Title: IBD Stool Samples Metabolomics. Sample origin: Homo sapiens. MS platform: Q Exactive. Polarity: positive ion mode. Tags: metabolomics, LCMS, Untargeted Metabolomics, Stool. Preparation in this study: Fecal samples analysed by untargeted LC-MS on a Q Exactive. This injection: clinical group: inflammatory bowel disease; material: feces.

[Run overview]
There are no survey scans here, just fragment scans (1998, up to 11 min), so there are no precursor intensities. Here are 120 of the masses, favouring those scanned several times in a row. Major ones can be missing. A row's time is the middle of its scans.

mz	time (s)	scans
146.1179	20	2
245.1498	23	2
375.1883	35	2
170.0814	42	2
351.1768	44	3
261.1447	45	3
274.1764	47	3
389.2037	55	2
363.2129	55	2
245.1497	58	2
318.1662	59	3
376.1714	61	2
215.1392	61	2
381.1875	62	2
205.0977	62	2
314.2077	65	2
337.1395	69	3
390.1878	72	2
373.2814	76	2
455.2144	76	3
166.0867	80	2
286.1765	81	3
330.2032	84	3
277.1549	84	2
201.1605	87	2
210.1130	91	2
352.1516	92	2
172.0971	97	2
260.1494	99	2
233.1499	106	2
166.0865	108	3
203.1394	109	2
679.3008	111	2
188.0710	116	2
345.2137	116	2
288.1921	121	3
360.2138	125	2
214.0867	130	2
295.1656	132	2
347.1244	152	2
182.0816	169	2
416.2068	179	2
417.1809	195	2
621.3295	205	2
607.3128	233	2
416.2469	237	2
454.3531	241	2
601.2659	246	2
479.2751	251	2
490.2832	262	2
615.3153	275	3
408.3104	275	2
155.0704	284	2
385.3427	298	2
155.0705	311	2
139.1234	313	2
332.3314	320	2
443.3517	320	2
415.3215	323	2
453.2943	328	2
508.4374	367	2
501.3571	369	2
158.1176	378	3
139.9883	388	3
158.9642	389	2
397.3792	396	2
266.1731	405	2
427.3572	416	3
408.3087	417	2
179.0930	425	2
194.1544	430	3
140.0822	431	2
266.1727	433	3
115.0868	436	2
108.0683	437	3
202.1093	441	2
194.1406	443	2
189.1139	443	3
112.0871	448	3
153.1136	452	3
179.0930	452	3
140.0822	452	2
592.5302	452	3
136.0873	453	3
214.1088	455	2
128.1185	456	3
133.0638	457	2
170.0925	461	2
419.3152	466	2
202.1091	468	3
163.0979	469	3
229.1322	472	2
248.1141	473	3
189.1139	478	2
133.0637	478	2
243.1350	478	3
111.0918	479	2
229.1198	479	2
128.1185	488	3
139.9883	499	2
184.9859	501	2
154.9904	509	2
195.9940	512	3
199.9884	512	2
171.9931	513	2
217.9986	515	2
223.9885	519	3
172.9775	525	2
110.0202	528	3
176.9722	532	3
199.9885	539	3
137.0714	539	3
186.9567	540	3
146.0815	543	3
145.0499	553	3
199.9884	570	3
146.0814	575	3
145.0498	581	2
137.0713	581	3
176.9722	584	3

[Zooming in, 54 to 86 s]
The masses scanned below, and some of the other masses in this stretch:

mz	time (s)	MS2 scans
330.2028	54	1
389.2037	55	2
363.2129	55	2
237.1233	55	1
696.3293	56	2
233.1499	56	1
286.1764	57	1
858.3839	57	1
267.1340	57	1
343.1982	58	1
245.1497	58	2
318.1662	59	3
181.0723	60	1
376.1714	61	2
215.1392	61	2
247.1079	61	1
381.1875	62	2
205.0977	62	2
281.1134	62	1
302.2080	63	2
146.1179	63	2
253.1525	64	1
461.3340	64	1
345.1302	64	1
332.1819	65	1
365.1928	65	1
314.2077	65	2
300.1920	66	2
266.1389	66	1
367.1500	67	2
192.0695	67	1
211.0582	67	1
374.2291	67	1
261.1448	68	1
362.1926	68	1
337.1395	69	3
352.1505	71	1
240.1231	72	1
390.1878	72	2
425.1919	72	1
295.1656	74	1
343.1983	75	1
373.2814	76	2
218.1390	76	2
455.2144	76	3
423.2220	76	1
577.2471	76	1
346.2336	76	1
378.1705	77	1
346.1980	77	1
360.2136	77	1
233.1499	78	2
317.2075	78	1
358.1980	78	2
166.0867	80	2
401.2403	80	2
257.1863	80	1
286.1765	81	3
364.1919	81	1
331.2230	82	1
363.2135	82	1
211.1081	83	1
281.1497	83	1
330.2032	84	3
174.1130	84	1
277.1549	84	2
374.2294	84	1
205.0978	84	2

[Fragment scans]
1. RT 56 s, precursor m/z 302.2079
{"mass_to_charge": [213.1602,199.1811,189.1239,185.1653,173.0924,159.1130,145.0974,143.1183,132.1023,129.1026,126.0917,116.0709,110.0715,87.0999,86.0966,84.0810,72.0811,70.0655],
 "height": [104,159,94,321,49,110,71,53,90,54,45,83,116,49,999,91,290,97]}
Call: Ion C14H28N3O4+, likely [M+H]+ of C14H27N3O4; structure open. Likely class: Polypeptides.
Possible structures for C14H27N3O4 [M+H]+ (probability):
  Ile-Val-Ala, CCC(C)C(N)C(=O)NC(C(=O)NC(C)C(=O)O)C(C)C (0.06)
  Val-Ile-Ala, CCC(C)C(NC(=O)C(N)C(C)C)C(=O)NC(C)C(=O)O (0.04)
  not listed (0.90)
Annotated peaks:
  70.0655 = C4H8N+
  72.0811 = C4H10N+
  84.0810 = C5H10N+
  86.0966 = C5H12N+
  110.0715 = C5H8N3+
  116.0709 = C5H10NO2+
  126.0917 = C7H12NO+
  129.1026 = C6H13N2O+
  132.1023 = C6H14NO2+
  143.1183 = C7H15N2O+
  145.0974 = C6H13N2O2+
  159.1130 = C7H15N2O2+
  173.0924 = C7H13N2O3+
  185.1653 = C10H21N2O+
  189.1239 = C8H17N2O3+
  199.1811 = C11H23N2O+
  213.1602 = C11H21N2O2+

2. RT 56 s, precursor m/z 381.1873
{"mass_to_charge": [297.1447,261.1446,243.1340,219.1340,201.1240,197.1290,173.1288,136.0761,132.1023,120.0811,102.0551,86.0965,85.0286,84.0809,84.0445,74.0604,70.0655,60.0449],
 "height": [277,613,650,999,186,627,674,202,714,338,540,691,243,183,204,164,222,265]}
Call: Ion C15H29N2O9+, likely [M+H]+ of C15H28N2O9; structure open. Likely class: Carboxylic acids and derivatives.
Annotated peaks:
  60.0449 = C2H6NO+
  70.0655 = C4H8N+
  74.0604 = C3H8NO+
  84.0445 = C4H6NO+
  84.0809 = C5H10N+
  85.0286 = C4H5O2+
  86.0965 = C5H12N+
  102.0551 = C4H8NO2+
  120.0811 = C8H10N+
  132.1023 = C6H14NO2+
  136.0761 = C8H10NO+
  173.1288 = C8H17N2O2+
  197.1290 = C10H17N2O2+
  201.1240 = C9H17N2O3+
  219.1340 = C9H19N2O4+
  243.1340 = C11H19N2O4+
  261.1446 = C11H21N2O5+
  297.1447 = C14H21N2O5+

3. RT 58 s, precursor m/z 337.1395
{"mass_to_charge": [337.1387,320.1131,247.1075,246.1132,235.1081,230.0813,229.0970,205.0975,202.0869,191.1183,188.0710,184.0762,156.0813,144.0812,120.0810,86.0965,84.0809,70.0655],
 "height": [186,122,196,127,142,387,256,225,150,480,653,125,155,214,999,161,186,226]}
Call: Ion C16H21N2O6+, likely [M+H]+ of C16H20N2O6; structure open.
Possible structures for C16H20N2O6 [M+H]+ (probability):
  NC(Cc1cn(C2OC(CO)C(O)C2O)c2ccccc12)C(=O)O (in silico) (0.13)
  NC(Cc1cn(C2OCC(O)C(O)C2O)c2ccccc12)C(=O)O (0.06)
  NC(Cc1c(C2OCC(O)C(O)C2O)[nH]c2ccccc12)C(=O)O (0.05)
  not listed (0.76)
Annotated peaks:
  70.0655 = C4H8N+
  84.0809 = C5H10N+
  86.0965 = C5H12N+
  120.0810 = C8H10N+
  144.0812 = C10H10N+
  156.0813 = C11H10N+
  184.0762 = C12H10NO+
  188.0710 = C11H10NO2+
  191.1183 = C11H15N2O+
  202.0869 = C12H12NO2+
  205.0975 = C11H13N2O2+
  229.0970 = C13H13N2O2+
  230.0813 = C13H12NO3+
  235.1081 = C12H15N2O3+
  246.1132 = C14H16NO3+
  247.1075 = C13H15N2O3+
  320.1131 = C16H18NO6+
  337.1387 = precursor

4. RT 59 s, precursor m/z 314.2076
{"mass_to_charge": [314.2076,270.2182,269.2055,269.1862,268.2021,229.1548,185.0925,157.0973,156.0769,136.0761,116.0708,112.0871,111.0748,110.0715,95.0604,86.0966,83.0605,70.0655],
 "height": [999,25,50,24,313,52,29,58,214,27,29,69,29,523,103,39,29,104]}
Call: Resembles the [M+H]+ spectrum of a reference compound (CCCCCCCCC(=O)NC(Cc1c[nH]cn1)C(=O)O, m/z 296.1969); the precursor differs by +H2O. Ion formula C15H28N3O4+. Suggests water added: a hydrated form, or a less dehydrated ion of the same compound. The link is tentative.
Annotated peaks:
  70.0655 = C4H8N+
  83.0605 = C4H7N2+
  86.0966 = C5H12N+
  95.0604 = C5H7N2+
  110.0715 = C5H8N3+
  112.0871 = C5H10N3+
  116.0708 = C5H10NO2+
  136.0761 = C8H10NO+
  156.0769 = C6H10N3O2+
  268.2021 = C14H26N3O2+
  269.1862 = C14H25N2O3+
  270.2182 = C14H28N3O2+
  314.2076 = precursor

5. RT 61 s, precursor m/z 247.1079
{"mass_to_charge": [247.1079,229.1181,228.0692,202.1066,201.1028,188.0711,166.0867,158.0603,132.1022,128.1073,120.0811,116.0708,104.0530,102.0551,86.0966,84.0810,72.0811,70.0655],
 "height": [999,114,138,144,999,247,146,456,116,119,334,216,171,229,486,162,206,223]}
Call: Composition C13H15N2O3+; not identified further.
Annotated peaks:
  70.0655 = C4H8N+
  72.0811 = C4H10N+
  84.0810 = C5H10N+
  102.0551 = C4H8NO2+
  116.0708 = C5H10NO2+
  120.0811 = C8H10N+
  158.0603 = C10H8NO+
  166.0867 = C9H12NO2+
  188.0711 = C11H10NO2+
  201.1028 = C12H13N2O+
  247.1079 = precursor

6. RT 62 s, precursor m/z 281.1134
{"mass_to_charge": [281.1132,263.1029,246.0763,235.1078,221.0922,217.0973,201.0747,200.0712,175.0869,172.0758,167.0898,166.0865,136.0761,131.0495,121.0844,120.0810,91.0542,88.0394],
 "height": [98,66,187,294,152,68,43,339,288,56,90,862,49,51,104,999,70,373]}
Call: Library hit: Asp-Phe; C13H16N2O5; [M+H]+; NC(CC(=O)O)C(O)=NC(Cc1ccccc1)C(=O)O. Belongs to Organic acids and derivatives / Carboxylic acids and derivatives.
Annotated peaks:
  88.0394 = C3H6NO2+
  91.0542 = C7H7+ benzyl/tropylium
  120.0810 = C8H10N+ phenylalanine immonium
  131.0495 = C9H7O+
  166.0865 = C9H12NO2+
  172.0758 = C11H10NO+
  175.0869 = C10H11N2O+
  200.0712 = C12H10NO2+
  217.0973 = C12H13N2O2+
  221.0922 = C11H13N2O3+
  235.1078 = C12H15N2O3+
  246.0763 = C13H12NO4+
  263.1029 = C13H15N2O4+
  281.1132 = precursor

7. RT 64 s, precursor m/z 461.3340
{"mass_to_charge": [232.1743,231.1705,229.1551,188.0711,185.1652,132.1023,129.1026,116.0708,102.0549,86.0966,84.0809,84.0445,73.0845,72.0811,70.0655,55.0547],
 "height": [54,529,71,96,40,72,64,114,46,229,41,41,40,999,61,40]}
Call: Composition C22H45N4O6+; not identified further.
Annotated peaks:
  55.0547 = C4H7+
  70.0655 = C4H8N+
  72.0811 = C4H10N+
  84.0445 = C4H6NO+
  84.0809 = C5H10N+
  86.0966 = C5H12N+
  102.0549 = C4H8NO2+
  116.0708 = C5H10NO2+
  129.1026 = C6H13N2O+
  132.1023 = C6H14NO2+
  185.1652 = C10H21N2O+
  188.0711 = C11H10NO2+
  229.1551 = C11H21N2O3+
  231.1705 = C11H23N2O3+

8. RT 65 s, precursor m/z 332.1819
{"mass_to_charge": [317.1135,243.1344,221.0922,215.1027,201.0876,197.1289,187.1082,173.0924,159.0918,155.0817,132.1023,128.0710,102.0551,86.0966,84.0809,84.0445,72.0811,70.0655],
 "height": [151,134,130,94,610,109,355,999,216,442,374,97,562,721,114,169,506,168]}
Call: Ion C14H26N3O6+, likely [M+H]+ of C14H25N3O6; structure open.
Annotated peaks:
  70.0655 = C4H8N+
  72.0811 = C4H10N+
  84.0445 = C4H6NO+
  84.0809 = C5H10N+
  86.0966 = C5H12N+
  102.0551 = C4H8NO2+
  128.0710 = C6H10NO2+
  132.1023 = C6H14NO2+
  155.0817 = C7H11N2O2+
  159.0918 = C10H11N2+
  173.0924 = C7H13N2O3+
  187.1082 = C8H15N2O3+
  197.1289 = C10H17N2O2+
  201.0876 = C8H13N2O4+
  215.1027 = C9H15N2O4+
  221.0922 = C11H13N2O3+
  243.1344 = C11H19N2O4+

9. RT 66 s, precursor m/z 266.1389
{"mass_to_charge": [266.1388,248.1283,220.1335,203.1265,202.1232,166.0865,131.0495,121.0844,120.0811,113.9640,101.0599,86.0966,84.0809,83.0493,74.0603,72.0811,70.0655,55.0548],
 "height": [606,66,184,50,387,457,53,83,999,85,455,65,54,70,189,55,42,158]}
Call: Composition C14H20NO4+; not identified further. Likely class: Carboxylic acids and derivatives.
Annotated peaks:
  55.0548 = C4H7+
  70.0655 = C4H8N+
  72.0811 = C4H10N+
  74.0603 = C3H8NO+
  83.0493 = C5H7O+
  84.0809 = C5H10N+
  86.0966 = C5H12N+
  101.0599 = C5H9O2+
  120.0811 = C8H10N+
  131.0495 = C9H7O+
  166.0865 = C9H12NO2+
  202.1232 = C13H16NO+
  220.1335 = C13H18NO2+
  248.1283 = C14H18NO3+
  266.1388 = precursor

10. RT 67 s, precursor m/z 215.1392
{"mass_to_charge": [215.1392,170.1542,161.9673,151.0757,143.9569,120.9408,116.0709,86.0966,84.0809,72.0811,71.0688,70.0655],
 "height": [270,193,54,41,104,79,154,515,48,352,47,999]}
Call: Composition C10H19N2O3+; not identified further. Likely class: Carboxylic acids and derivatives.
Annotated peaks:
  70.0655 = C4H8N+
  72.0811 = C4H10N+
  84.0809 = C5H10N+
  86.0966 = C5H12N+
  116.0709 = C5H10NO2+
  151.0757 = C9H11O2+
  215.1392 = precursor

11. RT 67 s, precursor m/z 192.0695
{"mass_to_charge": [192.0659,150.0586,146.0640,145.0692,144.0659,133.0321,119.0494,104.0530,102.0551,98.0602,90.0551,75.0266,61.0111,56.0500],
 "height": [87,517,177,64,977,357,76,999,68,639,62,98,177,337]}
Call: C7H13NO3S, seen as [M+H]+. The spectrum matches N-acetyl-dl-methionine, CSCCC(NC(C)=O)C(=O)O (MSI level 2). Could also be CCCC(=O)NC(CS)C(=O)O. Belongs to Organic acids and derivatives / Carboxylic acids and derivatives.
Annotated peaks:
  56.0500 = C3H6N+
  61.0111 = C2H5S+
  98.0602 = C5H8NO+
  102.0551 = C4H8NO2+
  104.0530 = C4H10NS+
  133.0321 = C5H9O2S+
  144.0659 = C6H10NO3+
  146.0640 = C6H12NOS+
  150.0586 = C5H12NO2S+

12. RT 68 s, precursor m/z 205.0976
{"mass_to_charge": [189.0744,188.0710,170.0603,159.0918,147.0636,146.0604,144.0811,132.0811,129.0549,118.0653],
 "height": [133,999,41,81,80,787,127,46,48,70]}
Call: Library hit: Tryptophan; C11H12N2O2; [M+H]+; NC(Cc1c[nH]c2ccccc12)C(=O)O. The spectrum does not separate it from O=C(O)CNCc1c[nH]c2ccccc12.
Annotated peaks:
  118.0653 = C8H8N+
  132.0811 = C9H10N+
  144.0811 = C10H10N+
  146.0604 = C9H8NO+
  159.0918 = C10H11N2+
  170.0603 = C11H8NO+
  188.0710 = C11H10NO2+

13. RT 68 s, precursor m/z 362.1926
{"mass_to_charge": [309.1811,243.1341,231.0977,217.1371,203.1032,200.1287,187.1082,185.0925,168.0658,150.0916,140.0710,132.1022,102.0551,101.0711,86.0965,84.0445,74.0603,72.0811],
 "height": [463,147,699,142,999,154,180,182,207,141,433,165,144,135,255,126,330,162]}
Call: Ion C15H28N3O7+, likely [M+H]+ of C15H27N3O7; structure open.
Possible structures for C15H27N3O7 [M+H]+ (probability):
  Thr-Glu-Leu, CC(C)CC(NC(=O)C(CCC(=O)O)NC(=O)C(N)C(C)O)C(=O)O (0.06)
  Thr-Glu-Ile, CCC(C)C(NC(=O)C(CCC(=O)O)NC(=O)C(N)C(C)O)C(=O)O (0.05)
  not listed (0.89)
Annotated peaks:
  72.0811 = C4H10N+
  74.0603 = C3H8NO+
  84.0445 = C4H6NO+
  86.0965 = C5H12N+
  101.0711 = C4H9N2O+
  102.0551 = C4H8NO2+
  132.1022 = C6H14NO2+
  140.0710 = C7H10NO2+
  150.0916 = C9H12NO+
  168.0658 = C8H10NO3+
  185.0925 = C8H13N2O3+
  187.1082 = C8H15N2O3+
  200.1287 = C10H18NO3+
  203.1032 = C8H15N2O4+
  231.0977 = C9H15N2O5+
  243.1341 = C11H19N2O4+

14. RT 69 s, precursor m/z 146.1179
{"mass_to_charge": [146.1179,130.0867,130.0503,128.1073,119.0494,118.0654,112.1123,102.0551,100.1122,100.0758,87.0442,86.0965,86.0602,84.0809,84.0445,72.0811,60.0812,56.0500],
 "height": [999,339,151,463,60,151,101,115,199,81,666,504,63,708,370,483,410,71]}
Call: Composition C7H16NO2+; not identified further.
Annotated peaks:
  56.0500 = C3H6N+
  60.0812 = C3H10N+
  72.0811 = C4H10N+
  84.0445 = C4H6NO+
  84.0809 = C5H10N+
  86.0602 = C4H8NO+
  86.0965 = C5H12N+
  87.0442 = C4H7O2+
  100.0758 = C5H10NO+
  100.1122 = C6H14N+
  102.0551 = C4H8NO2+
  128.1073 = C7H14NO+
  130.0867 = C6H12NO2+
  146.1179 = precursor

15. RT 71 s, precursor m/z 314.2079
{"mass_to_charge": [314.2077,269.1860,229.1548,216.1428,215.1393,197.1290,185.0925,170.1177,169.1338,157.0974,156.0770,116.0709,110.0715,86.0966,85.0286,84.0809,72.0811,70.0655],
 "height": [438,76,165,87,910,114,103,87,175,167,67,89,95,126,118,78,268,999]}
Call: Ion C15H28N3O4+, likely [M+H]+ of C15H27N3O4; structure open.
Possible structures for C15H27N3O4 [M+H]+ (probability):
  Val-Pro-Val, CC(C)C(N)C(=O)N1CCCC1C(=O)NC(C(=O)O)C(C)C (0.22)
  Pro-Val-Val, CC(C)C(NC(=O)C(NC(=O)C1CCCN1)C(C)C)C(=O)O (0.08)
  Val-Val-Pro, CC(C)C(N)C(=O)NC(C(=O)N1CCCC1C(=O)O)C(C)C (0.06)
  not listed (0.64)
Annotated peaks:
  70.0655 = C4H8N+
  72.0811 = C4H10N+
  84.0809 = C5H10N+
  85.0286 = C4H5O2+
  86.0966 = C5H12N+
  110.0715 = C5H8N3+
  116.0709 = C5H10NO2+
  156.0770 = C6H10N3O2+
  157.0974 = C7H13N2O2+
  169.1338 = C9H17N2O+
  170.1177 = C9H16NO2+
  185.0925 = C8H13N2O3+
  197.1290 = C10H17N2O2+
  215.1393 = C10H19N2O3+
  229.1548 = C11H21N2O3+
  269.1860 = C14H25N2O3+
  314.2077 = precursor

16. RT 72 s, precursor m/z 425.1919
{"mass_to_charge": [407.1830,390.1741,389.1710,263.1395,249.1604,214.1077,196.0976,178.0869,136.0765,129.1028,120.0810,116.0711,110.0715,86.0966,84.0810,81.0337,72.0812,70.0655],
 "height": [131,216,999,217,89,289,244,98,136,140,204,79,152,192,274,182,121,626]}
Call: Ion C20H29N2O8+, likely [M+H]+ of C20H28N2O8; structure open. Likely class: Carboxylic acids and derivatives.
Possible structures for C20H28N2O8 [M+H]+ (probability):
  O=C(O)C(Cc1ccccc1)NC(=O)C1CCCN1CC(=O)C(O)C(O)C(O)CO (in silico) (0.10)
  O=C(O)C(Cc1ccccc1)NC(=O)C1CCCN1CC1(O)OC(CO)C(O)C1O (in silico) (0.09)
  not listed (0.81)
Annotated peaks:
  70.0655 = C4H8N+
  72.0812 = C4H10N+
  81.0337 = C5H5O+
  84.0810 = C5H10N+
  86.0966 = C5H12N+
  116.0711 = C5H10NO2+
  120.0810 = C8H10N+
  129.1028 = C6H13N2O+
  136.0765 = C8H10NO+
  178.0869 = C10H12NO2+
  196.0976 = C10H14NO3+
  214.1077 = C10H16NO4+
  249.1604 = C14H21N2O2+
  263.1395 = C14H19N2O3+
  389.1710 = C20H25N2O6+
  407.1830 = C20H27N2O7+

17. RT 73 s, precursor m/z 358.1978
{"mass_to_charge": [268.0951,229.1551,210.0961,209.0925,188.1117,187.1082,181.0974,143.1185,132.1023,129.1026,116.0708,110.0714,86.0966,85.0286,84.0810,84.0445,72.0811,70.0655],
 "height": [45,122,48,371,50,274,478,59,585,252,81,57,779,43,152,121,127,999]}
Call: Ion C16H28N3O6+, likely [M+H]+ of C16H27N3O6; structure open.
Possible structures for C16H27N3O6 [M+H]+ (probability):
  Glu-Pro-Ile, CCC(C)C(NC(=O)C1CCCN1C(=O)C(N)CCC(=O)O)C(=O)O (0.15)
  Glu-Pro-Leu, CC(C)CC(NC(=O)C1CCCN1C(=O)C(N)CCC(=O)O)C(=O)O (0.08)
  Glu-Ile-Pro, CCC(C)C(NC(=O)C(N)CCC(=O)O)C(=O)N1CCCC1C(=O)O (0.06)
  not listed (0.71)
Annotated peaks:
  70.0655 = C4H8N+
  72.0811 = C4H10N+
  84.0445 = C4H6NO+
  84.0810 = C5H10N+
  85.0286 = C4H5O2+
  86.0966 = C5H12N+
  110.0714 = C5H8N3+
  116.0708 = C5H10NO2+
  129.1026 = C6H13N2O+
  132.1023 = C6H14NO2+
  143.1185 = C7H15N2O+
  181.0974 = C9H13N2O2+
  187.1082 = C8H15N2O3+
  209.0925 = C10H13N2O3+
  229.1551 = C11H21N2O3+

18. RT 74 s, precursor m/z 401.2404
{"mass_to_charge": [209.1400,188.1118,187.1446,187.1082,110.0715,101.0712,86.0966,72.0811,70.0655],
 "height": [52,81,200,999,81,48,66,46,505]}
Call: Ion C18H33N4O6+, likely [M+H]+ of C18H32N4O6; structure open. Likely class: Polypeptides.
Possible structures for C18H32N4O6 [M+H]+ (probability):
  CCC(C)C(NC(=O)C(N)C(C)O)C(=O)N1CCCC1C(=O)NC(C)C(=O)O (in silico) (0.08)
  CC(C)CC(NC(=O)C(N)C(C)O)C(=O)N1CCCC1C(=O)NC(C)C(=O)O (in silico) (0.06)
  not listed (0.86)
Annotated peaks:
  70.0655 = C4H8N+
  72.0811 = C4H10N+
  86.0966 = C5H12N+
  101.0712 = C4H9N2O+
  110.0715 = C5H8N3+
  187.1082 = C8H15N2O3+
  187.1446 = C9H19N2O2+
  209.1400 = C10H17N4O+

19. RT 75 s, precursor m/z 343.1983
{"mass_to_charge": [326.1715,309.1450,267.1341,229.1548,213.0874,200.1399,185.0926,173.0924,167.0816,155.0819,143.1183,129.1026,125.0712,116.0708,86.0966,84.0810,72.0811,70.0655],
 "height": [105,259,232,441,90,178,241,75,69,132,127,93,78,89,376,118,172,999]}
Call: Ion C15H27N4O5+, likely [M+H]+ of C15H26N4O5; structure open. Likely class: Carboxylic acids and derivatives.
Possible structures for C15H26N4O5 [M+H]+ (probability):
  Asn-Ile-Pro, CCC(C)C(NC(=O)C(N)CC(N)=O)C(=O)N1CCCC1C(=O)O (0.12)
  Asn-Leu-Pro, CC(C)CC(NC(=O)C(N)CC(N)=O)C(=O)N1CCCC1C(=O)O (0.05)
  not listed (0.83)
Annotated peaks:
  70.0655 = C4H8N+
  72.0811 = C4H10N+
  84.0810 = C5H10N+
  86.0966 = C5H12N+
  116.0708 = C5H10NO2+
  125.0712 = C6H9N2O+
  129.1026 = C6H13N2O+
  143.1183 = C7H15N2O+
  155.0819 = C7H11N2O2+
  167.0816 = C8H11N2O2+
  173.0924 = C7H13N2O3+
  185.0926 = C8H13N2O3+
  200.1399 = C9H18N3O2+
  213.0874 = C9H13N2O4+
  229.1548 = C11H21N2O3+
  267.1341 = C13H19N2O4+
  326.1715 = C15H24N3O5+

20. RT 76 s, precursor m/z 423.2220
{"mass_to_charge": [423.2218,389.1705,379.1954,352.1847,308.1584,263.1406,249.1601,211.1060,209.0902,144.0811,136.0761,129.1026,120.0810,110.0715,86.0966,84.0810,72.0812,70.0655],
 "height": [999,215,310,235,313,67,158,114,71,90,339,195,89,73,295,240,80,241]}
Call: Comes out with scan 18, and together they fit one molecule, C18H32N4O6, as [M+H]+ there and [M+Na]+ here. That would make the ion C18H32N4NaO6+.
Annotated peaks:
  70.0655 = C4H8N+
  72.0812 = C4H10N+
  84.0810 = C5H10N+
  86.0966 = C5H12N+
  110.0715 = C5H8N3+
  120.0810 = C8H10N+
  129.1026 = C6H13N2O+
  136.0761 = C8H10NO+
  144.0811 = C10H10N+
  209.0902 = C8H14N2NaO3+
  211.1060 = C8H16N2NaO3+
  249.1601 = C14H21N2O2+
  308.1584 = C13H23N3NaO4+
  352.1847 = C15H27N3NaO5+
  379.1954 = C16H28N4NaO5+
  423.2218 = precursor

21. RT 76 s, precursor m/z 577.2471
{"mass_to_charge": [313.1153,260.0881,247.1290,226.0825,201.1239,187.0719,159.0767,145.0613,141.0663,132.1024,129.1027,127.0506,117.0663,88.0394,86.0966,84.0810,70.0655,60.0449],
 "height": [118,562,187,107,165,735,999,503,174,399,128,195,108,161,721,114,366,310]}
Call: Ion C22H37N6O12+, likely [M+H]+ of C22H36N6O12; structure open. Likely class: Carboxylic acids and derivatives.
Annotated peaks:
  60.0449 = C2H6NO+
  70.0655 = C4H8N+
  84.0810 = C5H10N+
  86.0966 = C5H12N+
  88.0394 = C3H6NO2+
  117.0663 = C4H9N2O2+
  127.0506 = C5H7N2O2+
  129.1027 = C6H13N2O+
  132.1024 = C6H14NO2+
  141.0663 = C6H9N2O2+
  145.0613 = C5H9N2O3+
  159.0767 = C6H11N2O3+
  187.0719 = C7H11N2O4+
  201.1239 = C9H17N2O3+
  226.0825 = C9H12N3O4+
  247.1290 = C10H19N2O5+
  260.0881 = C9H14N3O6+
  313.1153 = C12H17N4O6+

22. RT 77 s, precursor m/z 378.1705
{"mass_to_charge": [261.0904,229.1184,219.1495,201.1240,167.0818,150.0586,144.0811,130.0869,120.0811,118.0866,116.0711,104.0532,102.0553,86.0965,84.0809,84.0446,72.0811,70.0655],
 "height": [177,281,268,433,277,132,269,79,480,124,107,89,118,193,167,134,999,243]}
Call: Ion C15H28N3O6S+, likely [M+H]+ of C15H27N3O6S; structure open. Likely class: Polypeptides.
Possible structures for C15H27N3O6S [M+H]+ (probability):
  Val-Glu-Met, CSCCC(NC(=O)C(CCC(=O)O)NC(=O)C(N)C(C)C)C(=O)O (0.50)
  not listed (0.50)
Annotated peaks:
  70.0655 = C4H8N+
  72.0811 = C4H10N+
  84.0446 = C4H6NO+
  84.0809 = C5H10N+
  86.0965 = C5H12N+
  102.0553 = C4H8NO2+
  104.0532 = C4H10NS+
  116.0711 = C5H10NO2+
  118.0866 = C5H12NO2+
  120.0811 = C8H10N+
  130.0869 = C6H12NO2+
  144.0811 = C10H10N+
  150.0586 = C5H12NO2S+
  167.0818 = C8H11N2O2+
  201.1240 = C9H17N2O3+
  219.1495 = C13H19N2O+
  229.1184 = C10H17N2O4+
  261.0904 = C10H17N2O4S+

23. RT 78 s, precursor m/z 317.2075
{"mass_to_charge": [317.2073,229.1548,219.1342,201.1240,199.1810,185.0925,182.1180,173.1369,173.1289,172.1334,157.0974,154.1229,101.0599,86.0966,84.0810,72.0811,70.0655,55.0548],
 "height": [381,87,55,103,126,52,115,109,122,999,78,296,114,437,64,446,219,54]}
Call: Ion C15H29N2O5+, likely [M+H]+ of C15H28N2O5; structure open. Likely class: Carboxylic acids and derivatives.
Possible structures for C15H28N2O5 [M+H]+ (probability):
  CCC(O)CC(=O)NC(C(=O)NC(C(=O)O)C(C)C)C(C)C (in silico) (0.12)
  not listed (0.88)
Annotated peaks:
  55.0548 = C4H7+
  70.0655 = C4H8N+
  72.0811 = C4H10N+
  84.0810 = C5H10N+
  86.0966 = C5H12N+
  101.0599 = C5H9O2+
  154.1229 = C9H16NO+
  157.0974 = C7H13N2O2+
  172.1334 = C9H18NO2+
  173.1289 = C8H17N2O2+
  182.1180 = C10H16NO2+
  185.0925 = C8H13N2O3+
  199.1810 = C11H23N2O+
  201.1240 = C9H17N2O3+
  219.1342 = C9H19N2O4+
  229.1548 = C11H21N2O3+
  317.2073 = precursor

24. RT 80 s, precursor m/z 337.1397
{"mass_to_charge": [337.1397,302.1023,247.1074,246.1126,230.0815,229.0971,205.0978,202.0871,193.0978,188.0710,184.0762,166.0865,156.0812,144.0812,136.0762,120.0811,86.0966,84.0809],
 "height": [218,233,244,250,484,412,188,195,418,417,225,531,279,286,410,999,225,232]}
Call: Best ion formula, uncertain: C16H21N2O6+.
Annotated peaks:
  84.0809 = C5H10N+
  86.0966 = C5H12N+
  120.0811 = C8H10N+
  136.0762 = C8H10NO+
  144.0812 = C10H10N+
  156.0812 = C11H10N+
  166.0865 = C9H12NO2+
  184.0762 = C12H10NO+
  188.0710 = C11H10NO2+
  193.0978 = C10H13N2O2+
  202.0871 = C12H12NO2+
  205.0978 = C11H13N2O2+
  229.0971 = C13H13N2O2+
  230.0815 = C13H12NO3+
  246.1126 = C14H16NO3+
  247.1074 = C13H15N2O3+
  302.1023 = C16H16NO5+
  337.1397 = precursor

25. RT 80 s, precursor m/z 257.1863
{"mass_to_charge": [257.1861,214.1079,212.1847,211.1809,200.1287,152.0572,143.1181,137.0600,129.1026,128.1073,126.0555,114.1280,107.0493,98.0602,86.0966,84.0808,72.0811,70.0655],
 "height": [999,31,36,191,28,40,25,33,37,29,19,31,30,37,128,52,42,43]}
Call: Ion C13H25N2O3+, likely [M+H]+ of C13H24N2O3; structure open.
Annotated peaks:
  70.0655 = C4H8N+
  72.0811 = C4H10N+
  84.0808 = C5H10N+
  86.0966 = C5H12N+
  98.0602 = C5H8NO+
  107.0493 = C7H7O+
  114.1280 = C7H16N+
  126.0555 = C6H8NO2+
  128.1073 = C7H14NO+
  129.1026 = C6H13N2O+
  137.0600 = C8H9O2+
  143.1181 = C7H15N2O+
  200.1287 = C10H18NO3+
  211.1809 = C12H23N2O+
  257.1861 = precursor

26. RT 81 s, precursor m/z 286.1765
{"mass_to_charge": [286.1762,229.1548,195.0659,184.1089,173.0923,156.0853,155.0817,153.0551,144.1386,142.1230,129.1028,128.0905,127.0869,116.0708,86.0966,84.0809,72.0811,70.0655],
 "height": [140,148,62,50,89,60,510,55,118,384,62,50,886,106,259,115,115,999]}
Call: Ion C13H24N3O4+, likely [M+H]+ of C13H23N3O4; structure open.
Possible structures for C13H23N3O4 [M+H]+ (probability):
  Gly-Pro-Ile, CCC(C)C(NC(=O)C1CCCN1C(=O)CN)C(=O)O (0.15)
  Gly-Pro-Leu, CC(C)CC(NC(=O)C1CCCN1C(=O)CN)C(=O)O (0.10)
  not listed (0.75)
Annotated peaks:
  70.0655 = C4H8N+
  72.0811 = C4H10N+
  84.0809 = C5H10N+
  86.0966 = C5H12N+
  116.0708 = C5H10NO2+
  127.0869 = C6H11N2O+
  129.1028 = C6H13N2O+
  142.1230 = C8H16NO+
  144.1386 = C8H18NO+
  153.0551 = C8H9O3+
  155.0817 = C7H11N2O2+
  173.0923 = C7H13N2O3+
  184.1089 = C8H14N3O2+
  229.1548 = C11H21N2O3+
  286.1762 = precursor

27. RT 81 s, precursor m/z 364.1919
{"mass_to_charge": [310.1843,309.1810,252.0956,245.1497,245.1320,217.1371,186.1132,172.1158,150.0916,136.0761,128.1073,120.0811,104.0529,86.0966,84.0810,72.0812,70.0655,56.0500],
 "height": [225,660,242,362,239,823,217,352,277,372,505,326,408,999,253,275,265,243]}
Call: By mass alone: 150.0916 C9H12NO+, 136.0761 C8H10NO+, 128.1073 C7H14NO+, 120.0811 C8H10N+, 86.0966 C5H12N+, 84.0810 C5H10N+, 72.0812 C4H10N+, 70.0655 C4H8N+, 56.0500 C3H6N+. Commonly read as 136.0761 (tyrosine immonium), 120.0811 (phenylalanine immonium), 86.0966 (leucine or isoleucine immonium), though other structures fit. No formula scored well. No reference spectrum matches.

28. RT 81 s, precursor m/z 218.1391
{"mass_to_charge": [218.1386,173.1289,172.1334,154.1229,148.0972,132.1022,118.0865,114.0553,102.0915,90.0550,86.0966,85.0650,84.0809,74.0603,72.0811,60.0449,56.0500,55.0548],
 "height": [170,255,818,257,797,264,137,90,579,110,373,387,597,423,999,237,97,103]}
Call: Composition C10H20NO4+; not identified further. Likely class: Carboxylic acids and derivatives.
Annotated peaks:
  55.0548 = C4H7+
  56.0500 = C3H6N+
  60.0449 = C2H6NO+
  72.0811 = C4H10N+
  74.0603 = C3H8NO+
  84.0809 = C5H10N+
  85.0650 = C5H9O+
  86.0966 = C5H12N+
  90.0550 = C3H8NO2+
  102.0915 = C5H12NO+
  114.0553 = C5H8NO2+
  118.0865 = C5H12NO2+
  132.1022 = C6H14NO2+
  148.0972 = C6H14NO3+
  154.1229 = C9H16NO+
  172.1334 = C9H18NO2+
  218.1386 = precursor

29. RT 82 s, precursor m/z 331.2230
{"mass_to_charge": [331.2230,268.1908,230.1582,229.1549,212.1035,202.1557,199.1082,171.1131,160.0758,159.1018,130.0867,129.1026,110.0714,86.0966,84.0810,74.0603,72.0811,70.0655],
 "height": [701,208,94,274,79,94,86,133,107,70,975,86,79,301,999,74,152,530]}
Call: Ion C16H31N2O5+, likely [M+H]+ of C16H30N2O5; structure open. Likely class: Carboxylic acids and derivatives.
Annotated peaks:
  70.0655 = C4H8N+
  72.0811 = C4H10N+
  74.0603 = C3H8NO+
  84.0810 = C5H10N+
  86.0966 = C5H12N+
  129.1026 = C6H13N2O+
  130.0867 = C6H12NO2+
  159.1018 = C8H15O3+
  160.0758 = C10H10NO+
  171.1131 = C8H15N2O2+
  199.1082 = C9H15N2O3+
  229.1549 = C11H21N2O3+
  268.1908 = C15H26NO3+
  331.2230 = precursor

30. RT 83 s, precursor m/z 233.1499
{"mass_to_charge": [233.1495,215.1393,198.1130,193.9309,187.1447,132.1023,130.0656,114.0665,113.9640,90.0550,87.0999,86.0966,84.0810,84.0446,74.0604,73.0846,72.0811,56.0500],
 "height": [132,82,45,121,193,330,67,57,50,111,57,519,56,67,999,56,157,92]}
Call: Composition C10H21N2O4+; not identified further.
Annotated peaks:
  56.0500 = C3H6N+
  72.0811 = C4H10N+
  74.0604 = C3H8NO+
  84.0446 = C4H6NO+
  84.0810 = C5H10N+
  86.0966 = C5H12N+
  90.0550 = C3H8NO2+
  130.0656 = C9H8N+
  132.1023 = C6H14NO2+
  187.1447 = C9H19N2O2+
  198.1130 = C10H16NO3+
  215.1393 = C10H19N2O3+
  233.1495 = precursor

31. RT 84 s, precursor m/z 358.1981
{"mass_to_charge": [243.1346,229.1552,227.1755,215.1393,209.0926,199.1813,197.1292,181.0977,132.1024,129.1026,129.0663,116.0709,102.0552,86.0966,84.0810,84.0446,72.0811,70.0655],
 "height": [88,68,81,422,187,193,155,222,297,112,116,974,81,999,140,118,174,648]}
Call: Ion C16H28N3O6+, likely [M+H]+ of C16H27N3O6; structure open. Likely class: Carboxylic acids and derivatives.
Annotated peaks:
  70.0655 = C4H8N+
  72.0811 = C4H10N+
  84.0446 = C4H6NO+
  84.0810 = C5H10N+
  86.0966 = C5H12N+
  102.0552 = C4H8NO2+
  116.0709 = C5H10NO2+
  129.0663 = C5H9N2O2+
  129.1026 = C6H13N2O+
  132.1024 = C6H14NO2+
  181.0977 = C9H13N2O2+
  197.1292 = C10H17N2O2+
  199.1813 = C11H23N2O+
  209.0926 = C10H13N2O3+
  215.1393 = C10H19N2O3+
  227.1755 = C12H23N2O2+
  229.1552 = C11H21N2O3+
  243.1346 = C11H19N2O4+

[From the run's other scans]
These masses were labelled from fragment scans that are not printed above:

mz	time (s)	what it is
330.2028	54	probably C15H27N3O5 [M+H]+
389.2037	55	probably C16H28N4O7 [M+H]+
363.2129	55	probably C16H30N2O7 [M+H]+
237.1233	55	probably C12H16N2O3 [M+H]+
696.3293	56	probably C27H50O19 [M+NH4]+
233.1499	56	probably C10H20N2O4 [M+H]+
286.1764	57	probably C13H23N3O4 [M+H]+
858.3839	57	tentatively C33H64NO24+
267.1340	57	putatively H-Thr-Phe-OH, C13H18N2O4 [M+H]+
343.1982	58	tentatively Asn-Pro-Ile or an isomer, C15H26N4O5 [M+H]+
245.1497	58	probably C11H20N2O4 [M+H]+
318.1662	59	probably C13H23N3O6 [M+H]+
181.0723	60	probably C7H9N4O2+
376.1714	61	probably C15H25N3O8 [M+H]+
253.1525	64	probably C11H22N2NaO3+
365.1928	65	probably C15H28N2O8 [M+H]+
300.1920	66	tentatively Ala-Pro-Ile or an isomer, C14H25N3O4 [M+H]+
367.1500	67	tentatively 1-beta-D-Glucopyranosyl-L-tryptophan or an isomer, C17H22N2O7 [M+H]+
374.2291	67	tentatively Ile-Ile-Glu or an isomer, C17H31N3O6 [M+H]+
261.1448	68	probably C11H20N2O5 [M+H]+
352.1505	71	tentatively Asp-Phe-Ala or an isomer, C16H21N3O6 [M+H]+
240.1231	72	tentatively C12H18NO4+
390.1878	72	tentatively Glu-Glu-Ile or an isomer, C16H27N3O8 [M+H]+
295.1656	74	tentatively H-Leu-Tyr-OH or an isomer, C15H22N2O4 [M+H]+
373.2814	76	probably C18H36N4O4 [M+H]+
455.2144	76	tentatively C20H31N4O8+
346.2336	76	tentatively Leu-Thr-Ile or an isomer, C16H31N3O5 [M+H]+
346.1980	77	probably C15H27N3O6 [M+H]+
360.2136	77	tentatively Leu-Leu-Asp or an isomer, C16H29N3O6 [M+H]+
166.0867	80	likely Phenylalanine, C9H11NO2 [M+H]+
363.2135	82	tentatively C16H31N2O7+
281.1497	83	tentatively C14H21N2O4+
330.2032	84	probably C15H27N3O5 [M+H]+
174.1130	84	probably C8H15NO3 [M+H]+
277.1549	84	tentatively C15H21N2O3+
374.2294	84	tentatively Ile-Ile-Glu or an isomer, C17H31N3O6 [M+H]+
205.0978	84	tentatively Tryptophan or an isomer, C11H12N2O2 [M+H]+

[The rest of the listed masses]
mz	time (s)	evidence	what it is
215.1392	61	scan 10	C10H19N2O3+
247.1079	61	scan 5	C13H15N2O3+
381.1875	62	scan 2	probably C15H28N2O9 [M+H]+
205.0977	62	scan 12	putatively Tryptophan or an isomer, C11H12N2O2 [M+H]+
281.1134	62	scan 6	putatively Asp-Phe, C13H16N2O5 [M+H]+
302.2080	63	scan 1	probably C14H27N3O4 [M+H]+
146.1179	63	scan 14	C7H16NO2+
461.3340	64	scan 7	C22H45N4O6+
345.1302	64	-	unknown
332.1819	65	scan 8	probably C14H25N3O6 [M+H]+
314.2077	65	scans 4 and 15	probably C15H27N3O4 [M+H]+
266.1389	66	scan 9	C14H20NO4+
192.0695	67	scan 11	putatively N-acetyl-dl-methionine or an isomer, C7H13NO3S [M+H]+
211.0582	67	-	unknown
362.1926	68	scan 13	probably C15H27N3O7 [M+H]+
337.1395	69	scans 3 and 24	probably C16H20N2O6 [M+H]+
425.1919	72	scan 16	probably C20H28N2O8 [M+H]+
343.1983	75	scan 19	probably C15H26N4O5 [M+H]+
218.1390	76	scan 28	C10H20NO4+
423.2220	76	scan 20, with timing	probably [M+Na]+ of the molecule that gives 401.2403 (C18H32N4O6)
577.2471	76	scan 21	probably C22H36N6O12 [M+H]+
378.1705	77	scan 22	probably C15H27N3O6S [M+H]+
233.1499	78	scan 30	C10H21N2O4+
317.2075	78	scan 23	probably C15H28N2O5 [M+H]+
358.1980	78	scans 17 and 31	probably C16H27N3O6 [M+H]+
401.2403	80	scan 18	probably C18H32N4O6 [M+H]+
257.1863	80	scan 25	probably C13H24N2O3 [M+H]+
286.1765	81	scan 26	probably C13H23N3O4 [M+H]+
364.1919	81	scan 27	unknown
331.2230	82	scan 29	probably C16H30N2O5 [M+H]+
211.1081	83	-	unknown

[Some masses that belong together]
- At 80 s, 2 masses probably come from one molecule, C18H32N4O6: 401.2403 [M+H]+ and 423.2220 [M+Na]+.